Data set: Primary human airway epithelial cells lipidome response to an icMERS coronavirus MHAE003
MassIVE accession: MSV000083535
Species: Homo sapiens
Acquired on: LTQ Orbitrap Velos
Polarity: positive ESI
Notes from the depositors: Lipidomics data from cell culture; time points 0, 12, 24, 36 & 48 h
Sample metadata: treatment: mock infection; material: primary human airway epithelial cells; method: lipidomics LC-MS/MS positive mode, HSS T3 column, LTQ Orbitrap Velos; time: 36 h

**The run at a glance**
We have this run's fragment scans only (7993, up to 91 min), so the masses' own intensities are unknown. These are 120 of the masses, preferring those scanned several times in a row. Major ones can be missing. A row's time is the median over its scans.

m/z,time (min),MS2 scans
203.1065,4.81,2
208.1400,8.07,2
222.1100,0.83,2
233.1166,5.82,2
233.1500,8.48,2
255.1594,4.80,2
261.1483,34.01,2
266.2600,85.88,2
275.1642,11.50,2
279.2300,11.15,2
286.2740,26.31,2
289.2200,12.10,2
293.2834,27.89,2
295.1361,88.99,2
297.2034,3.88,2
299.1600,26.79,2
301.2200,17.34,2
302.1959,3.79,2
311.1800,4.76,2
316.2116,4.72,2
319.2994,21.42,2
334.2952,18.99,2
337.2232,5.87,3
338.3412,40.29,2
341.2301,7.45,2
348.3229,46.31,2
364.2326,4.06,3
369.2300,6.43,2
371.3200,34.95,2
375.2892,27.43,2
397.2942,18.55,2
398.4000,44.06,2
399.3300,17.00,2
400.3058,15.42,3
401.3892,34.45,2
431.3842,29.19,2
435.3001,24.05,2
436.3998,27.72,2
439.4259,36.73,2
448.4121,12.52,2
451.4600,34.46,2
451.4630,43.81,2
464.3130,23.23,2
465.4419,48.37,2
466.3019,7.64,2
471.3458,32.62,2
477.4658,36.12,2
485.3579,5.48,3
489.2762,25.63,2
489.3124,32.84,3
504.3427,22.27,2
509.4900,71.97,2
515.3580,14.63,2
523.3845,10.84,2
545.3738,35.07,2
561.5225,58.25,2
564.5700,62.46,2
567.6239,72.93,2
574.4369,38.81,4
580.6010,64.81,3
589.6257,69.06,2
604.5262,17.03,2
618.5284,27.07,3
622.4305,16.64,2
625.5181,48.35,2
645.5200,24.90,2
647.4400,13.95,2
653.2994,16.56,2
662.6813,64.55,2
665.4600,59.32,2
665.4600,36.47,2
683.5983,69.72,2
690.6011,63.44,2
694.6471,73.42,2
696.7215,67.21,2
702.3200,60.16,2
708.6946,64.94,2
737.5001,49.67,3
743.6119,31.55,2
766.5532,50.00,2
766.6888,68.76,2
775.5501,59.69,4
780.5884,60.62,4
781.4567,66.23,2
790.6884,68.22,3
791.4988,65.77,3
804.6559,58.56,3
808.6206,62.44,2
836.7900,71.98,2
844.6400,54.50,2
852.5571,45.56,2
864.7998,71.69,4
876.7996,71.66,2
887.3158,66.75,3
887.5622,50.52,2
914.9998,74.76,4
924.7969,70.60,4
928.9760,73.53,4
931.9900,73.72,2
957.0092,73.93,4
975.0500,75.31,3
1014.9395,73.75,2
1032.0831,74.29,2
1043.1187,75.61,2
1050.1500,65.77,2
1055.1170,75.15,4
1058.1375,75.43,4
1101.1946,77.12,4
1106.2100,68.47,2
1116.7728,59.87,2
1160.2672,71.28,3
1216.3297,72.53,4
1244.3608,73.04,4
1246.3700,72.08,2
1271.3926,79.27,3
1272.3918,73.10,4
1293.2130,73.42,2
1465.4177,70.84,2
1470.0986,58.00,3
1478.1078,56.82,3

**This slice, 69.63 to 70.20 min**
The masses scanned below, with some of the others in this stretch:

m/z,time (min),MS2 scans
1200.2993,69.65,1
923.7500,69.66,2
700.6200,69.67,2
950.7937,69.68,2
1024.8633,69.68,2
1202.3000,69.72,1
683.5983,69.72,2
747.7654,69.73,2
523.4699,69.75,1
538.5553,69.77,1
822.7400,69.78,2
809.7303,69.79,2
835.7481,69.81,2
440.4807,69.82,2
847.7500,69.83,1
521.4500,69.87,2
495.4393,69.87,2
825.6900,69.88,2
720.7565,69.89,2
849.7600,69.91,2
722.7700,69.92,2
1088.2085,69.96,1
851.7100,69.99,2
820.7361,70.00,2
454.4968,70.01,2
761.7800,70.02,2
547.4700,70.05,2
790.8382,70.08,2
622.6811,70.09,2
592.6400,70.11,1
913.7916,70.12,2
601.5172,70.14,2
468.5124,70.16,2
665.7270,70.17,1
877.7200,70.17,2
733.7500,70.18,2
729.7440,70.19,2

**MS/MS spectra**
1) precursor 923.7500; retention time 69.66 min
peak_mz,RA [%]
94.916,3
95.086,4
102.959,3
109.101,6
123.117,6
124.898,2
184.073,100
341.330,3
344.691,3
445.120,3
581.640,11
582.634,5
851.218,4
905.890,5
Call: Low-mass fragments fit 123.117 C9H15+, 109.101 C8H13+.

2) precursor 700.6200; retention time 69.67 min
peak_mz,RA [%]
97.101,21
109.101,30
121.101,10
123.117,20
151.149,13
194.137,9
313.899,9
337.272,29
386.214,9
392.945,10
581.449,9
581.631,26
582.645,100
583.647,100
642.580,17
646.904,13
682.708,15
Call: Low-mass fragments fit 151.149 C11H19+, 123.117 C9H15+, 121.101 C9H13+, 109.101 C8H13+, 97.101 C7H13+.

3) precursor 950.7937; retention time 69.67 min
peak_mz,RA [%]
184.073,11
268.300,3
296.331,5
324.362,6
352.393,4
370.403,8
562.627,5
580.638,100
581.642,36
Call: Best ion formula, uncertain: C57H108NO9+. This scan alone may not settle the call. Estimated probability 0.57.
Fragment ions:
580.638: C39H82NO+
562.627: C39H80N+
370.403: C24H52NO+
324.362: C22H46N+
296.331: C20H42N+

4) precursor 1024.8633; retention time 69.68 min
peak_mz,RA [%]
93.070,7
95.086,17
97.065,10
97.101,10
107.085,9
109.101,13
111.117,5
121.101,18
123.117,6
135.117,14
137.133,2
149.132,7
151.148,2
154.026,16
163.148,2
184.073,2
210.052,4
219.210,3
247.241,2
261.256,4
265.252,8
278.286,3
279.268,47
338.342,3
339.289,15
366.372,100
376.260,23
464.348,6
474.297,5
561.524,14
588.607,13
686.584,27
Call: Low-mass fragments fit 149.132 C11H17+, 135.117 C10H15+, 123.117 C9H15+, 121.101 C9H13+, 111.117 C8H15+, 109.101 C8H13+, 107.085 C8H11+, 97.101 C7H13+, 95.086 C7H11+, 93.070 C7H9+.

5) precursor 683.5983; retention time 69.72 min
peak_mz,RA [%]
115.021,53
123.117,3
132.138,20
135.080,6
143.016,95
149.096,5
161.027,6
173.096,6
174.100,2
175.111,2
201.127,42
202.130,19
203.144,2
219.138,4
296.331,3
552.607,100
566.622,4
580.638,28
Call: Best ion formula, uncertain: C42H83O4S+. This scan alone may not settle the call. Estimated probability 0.60.
Fragment ions:
219.138: C14H19O2+
201.127: C14H17O+
173.096: C12H13O+
161.027: C6H9O3S+
149.096: C10H13O+
143.016: C6H7O2S+
135.080: C9H11O+
115.021: C5H7OS+
Ranked candidates for C42H82O4S [M+H]+:
octadecyl 3-(3-octadecoxy-3-oxopropyl)sulfanylpropanoate, CCCCCCCCCCCCCCCCCCOC(=O)CCSCCC(=O)OCCCCCCCCCCCCCCCCCC, p=34%
other, p=66%

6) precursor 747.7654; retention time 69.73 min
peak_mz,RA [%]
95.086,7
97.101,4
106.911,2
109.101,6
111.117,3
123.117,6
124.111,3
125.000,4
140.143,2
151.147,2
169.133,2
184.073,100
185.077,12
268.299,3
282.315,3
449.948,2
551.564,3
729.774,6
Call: Low-mass fragments fit 123.117 C9H15+, 109.101 C8H13+, 95.086 C7H11+.

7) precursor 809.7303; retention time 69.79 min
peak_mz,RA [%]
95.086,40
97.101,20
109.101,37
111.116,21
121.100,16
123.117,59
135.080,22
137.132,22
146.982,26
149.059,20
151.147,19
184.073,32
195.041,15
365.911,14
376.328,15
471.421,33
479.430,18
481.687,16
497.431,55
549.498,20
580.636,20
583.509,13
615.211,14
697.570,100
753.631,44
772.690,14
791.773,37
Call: Low-mass fragments fit 123.117 C9H15+, 111.116 C8H15+, 97.101 C7H13+, 95.086 C7H11+.

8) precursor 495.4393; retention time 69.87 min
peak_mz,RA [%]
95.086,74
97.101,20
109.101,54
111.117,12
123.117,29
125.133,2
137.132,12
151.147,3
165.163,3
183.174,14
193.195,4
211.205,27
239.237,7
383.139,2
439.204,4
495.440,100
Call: Best ion formula, uncertain: C31H59O4+.
Fragment ions:
495.440: precursor
239.237: C16H31O+
211.205: C14H27O+
193.195: C14H25+
183.174: C12H23O+
165.163: C12H21+
151.147: C11H19+
137.132: C10H17+
123.117: C9H15+
111.117: C8H15+
109.101: C8H13+
97.101: C7H13+
95.086: C7H11+

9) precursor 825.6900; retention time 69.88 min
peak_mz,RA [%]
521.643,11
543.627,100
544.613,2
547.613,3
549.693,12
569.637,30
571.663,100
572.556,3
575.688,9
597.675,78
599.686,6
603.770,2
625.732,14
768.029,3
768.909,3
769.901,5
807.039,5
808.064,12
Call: Best ion formula, uncertain: C51H94NaO6+. This scan alone may not settle the call.

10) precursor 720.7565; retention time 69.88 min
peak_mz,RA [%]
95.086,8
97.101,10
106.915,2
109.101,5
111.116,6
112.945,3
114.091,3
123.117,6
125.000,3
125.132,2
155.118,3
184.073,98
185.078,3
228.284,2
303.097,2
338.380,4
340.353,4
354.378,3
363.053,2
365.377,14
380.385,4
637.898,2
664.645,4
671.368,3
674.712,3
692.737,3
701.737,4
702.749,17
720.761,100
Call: Neutral losses: H2O to 702.749. Low-mass fragments fit 123.117 C9H15+, 111.116 C8H15+, 109.101 C8H13+, 97.101 C7H13+, 95.086 C7H11+.

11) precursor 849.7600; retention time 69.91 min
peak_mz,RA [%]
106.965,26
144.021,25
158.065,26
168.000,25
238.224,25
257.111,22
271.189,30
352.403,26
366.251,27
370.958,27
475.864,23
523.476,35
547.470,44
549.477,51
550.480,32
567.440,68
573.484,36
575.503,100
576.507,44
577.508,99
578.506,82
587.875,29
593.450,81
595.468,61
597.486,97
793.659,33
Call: Best ion formula, uncertain: C52H101N2O6+. Another ion of the same compound would help confirm this. Estimated probability 0.54.
Fragment ions:
597.486: C34H65N2O6+
595.468: C34H63N2O6+
573.484: C32H65N2O6+
567.440: C32H59N2O6+
550.480: C34H64NO4+
523.476: C33H63O4+
271.189: C15H27O4+
257.111: C11H17N2O5+

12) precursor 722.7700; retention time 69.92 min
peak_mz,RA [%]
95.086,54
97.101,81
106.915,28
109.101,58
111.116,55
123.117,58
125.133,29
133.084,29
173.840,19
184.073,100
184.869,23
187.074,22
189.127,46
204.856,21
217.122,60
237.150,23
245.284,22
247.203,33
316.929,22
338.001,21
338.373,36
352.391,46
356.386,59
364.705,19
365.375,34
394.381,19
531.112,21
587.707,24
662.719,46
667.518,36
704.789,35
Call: Low-mass fragments fit 125.133 C9H17+, 123.117 C9H15+, 111.116 C8H15+, 109.101 C8H13+, 97.101 C7H13+, 95.086 C7H11+.

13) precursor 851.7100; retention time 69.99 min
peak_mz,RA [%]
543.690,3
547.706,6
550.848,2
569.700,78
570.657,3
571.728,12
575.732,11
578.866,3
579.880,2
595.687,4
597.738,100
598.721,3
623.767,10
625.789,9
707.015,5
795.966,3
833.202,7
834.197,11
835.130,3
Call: Ion formula C53H96NaO6+; adduct and structure open. This scan alone may not settle the call.

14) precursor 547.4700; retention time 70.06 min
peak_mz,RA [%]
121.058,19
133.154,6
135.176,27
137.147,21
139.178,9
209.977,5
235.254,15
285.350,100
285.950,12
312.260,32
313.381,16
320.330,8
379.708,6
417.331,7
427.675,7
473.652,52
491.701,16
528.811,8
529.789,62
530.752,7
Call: Ion formula C35H63O4+; adduct and structure open. This scan alone may not settle the call.

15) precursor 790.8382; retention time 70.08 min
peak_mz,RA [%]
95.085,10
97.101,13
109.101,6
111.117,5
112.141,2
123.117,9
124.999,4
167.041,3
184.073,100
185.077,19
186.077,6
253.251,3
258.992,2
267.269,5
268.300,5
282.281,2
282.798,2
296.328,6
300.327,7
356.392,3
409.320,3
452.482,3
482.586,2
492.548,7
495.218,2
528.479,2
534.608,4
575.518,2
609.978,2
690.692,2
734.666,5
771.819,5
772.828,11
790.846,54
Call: Neutral losses: H2O to 772.828. Low-mass fragments fit 123.117 C9H15+, 109.101 C8H13+, 97.101 C7H13+, 95.085 C7H11+.

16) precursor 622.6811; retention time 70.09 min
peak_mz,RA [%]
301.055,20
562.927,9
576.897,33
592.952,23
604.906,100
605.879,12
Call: Likely inorganic or metal-containing ion. This scan alone may not settle the call. Estimated probability 0.78.

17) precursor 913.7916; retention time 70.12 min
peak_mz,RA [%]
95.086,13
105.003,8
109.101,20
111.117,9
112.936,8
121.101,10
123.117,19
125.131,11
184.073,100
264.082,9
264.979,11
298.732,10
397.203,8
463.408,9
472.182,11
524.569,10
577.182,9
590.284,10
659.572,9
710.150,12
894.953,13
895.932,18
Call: Low-mass fragments fit 125.131 C9H17+, 123.117 C9H15+, 121.101 C9H13+, 111.117 C8H15+, 109.101 C8H13+, 95.086 C7H11+.

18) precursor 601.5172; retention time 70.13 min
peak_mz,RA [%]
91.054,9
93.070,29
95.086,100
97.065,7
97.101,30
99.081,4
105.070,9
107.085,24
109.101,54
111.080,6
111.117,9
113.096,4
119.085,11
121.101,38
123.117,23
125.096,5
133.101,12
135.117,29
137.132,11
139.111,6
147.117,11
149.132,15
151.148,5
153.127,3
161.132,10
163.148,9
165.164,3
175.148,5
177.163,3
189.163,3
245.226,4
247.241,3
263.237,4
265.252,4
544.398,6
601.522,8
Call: C39H69O4+; most likely C39H70O5 as [M+H-H2O]+. No structure assigned. Estimated probability 0.84.
Fragment ions:
601.522: precursor
175.148: C13H19+
163.148: C12H19+
161.132: C12H17+
151.148: C11H19+
149.132: C11H17+
147.117: C11H15+
139.111: C9H15O+
137.132: C10H17+
135.117: C10H15+
133.101: C10H13+
125.096: C8H13O+
123.117: C9H15+
121.101: C9H13+
119.085: C9H11+
111.117: C8H15+
111.080: C7H11O+
109.101: C8H13+
107.085: C8H11+
105.070: C8H9+
99.081: C6H11O+
97.101: C7H13+
97.065: C6H9O+
95.086: C7H11+
93.070: C7H9+
91.054: C7H7+

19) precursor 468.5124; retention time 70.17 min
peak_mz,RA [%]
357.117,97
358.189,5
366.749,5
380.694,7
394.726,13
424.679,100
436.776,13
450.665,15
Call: Ion formula C31H66NO+; adduct and structure open. This scan alone may not settle the call.

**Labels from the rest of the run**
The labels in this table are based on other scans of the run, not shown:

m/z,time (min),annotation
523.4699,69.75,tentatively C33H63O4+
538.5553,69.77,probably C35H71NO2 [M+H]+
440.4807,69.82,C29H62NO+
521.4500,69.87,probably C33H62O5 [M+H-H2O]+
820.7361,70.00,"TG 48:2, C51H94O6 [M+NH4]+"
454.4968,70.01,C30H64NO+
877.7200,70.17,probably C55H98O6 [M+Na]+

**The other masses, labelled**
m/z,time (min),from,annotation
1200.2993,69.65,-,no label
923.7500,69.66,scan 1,no label
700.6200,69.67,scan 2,no label
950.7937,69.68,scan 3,tentatively C57H108NO9+
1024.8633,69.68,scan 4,no label
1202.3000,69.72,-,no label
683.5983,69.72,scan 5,tentatively C42H83O4S+
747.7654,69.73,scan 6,no label
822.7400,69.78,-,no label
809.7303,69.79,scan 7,no label
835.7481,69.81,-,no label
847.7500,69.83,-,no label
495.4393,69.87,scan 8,tentatively C31H59O4+
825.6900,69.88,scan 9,tentatively C51H94NaO6+
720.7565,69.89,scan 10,no label
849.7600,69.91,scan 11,tentatively C52H101N2O6+
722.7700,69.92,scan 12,no label
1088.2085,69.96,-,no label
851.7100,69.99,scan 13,probably C53H96NaO6+
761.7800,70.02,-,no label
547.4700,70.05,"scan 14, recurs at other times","probably C35H63O4+ (perhaps background, or a peak's tail)"
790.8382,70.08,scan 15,no label
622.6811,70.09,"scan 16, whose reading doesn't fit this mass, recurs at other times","no label (perhaps background, or a peak's tail)"
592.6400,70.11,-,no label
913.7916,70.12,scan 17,no label
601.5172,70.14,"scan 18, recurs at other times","probably C39H70O5 [M+H-H2O]+ (perhaps background, or a peak's tail)"
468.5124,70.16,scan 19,probably C31H66NO+
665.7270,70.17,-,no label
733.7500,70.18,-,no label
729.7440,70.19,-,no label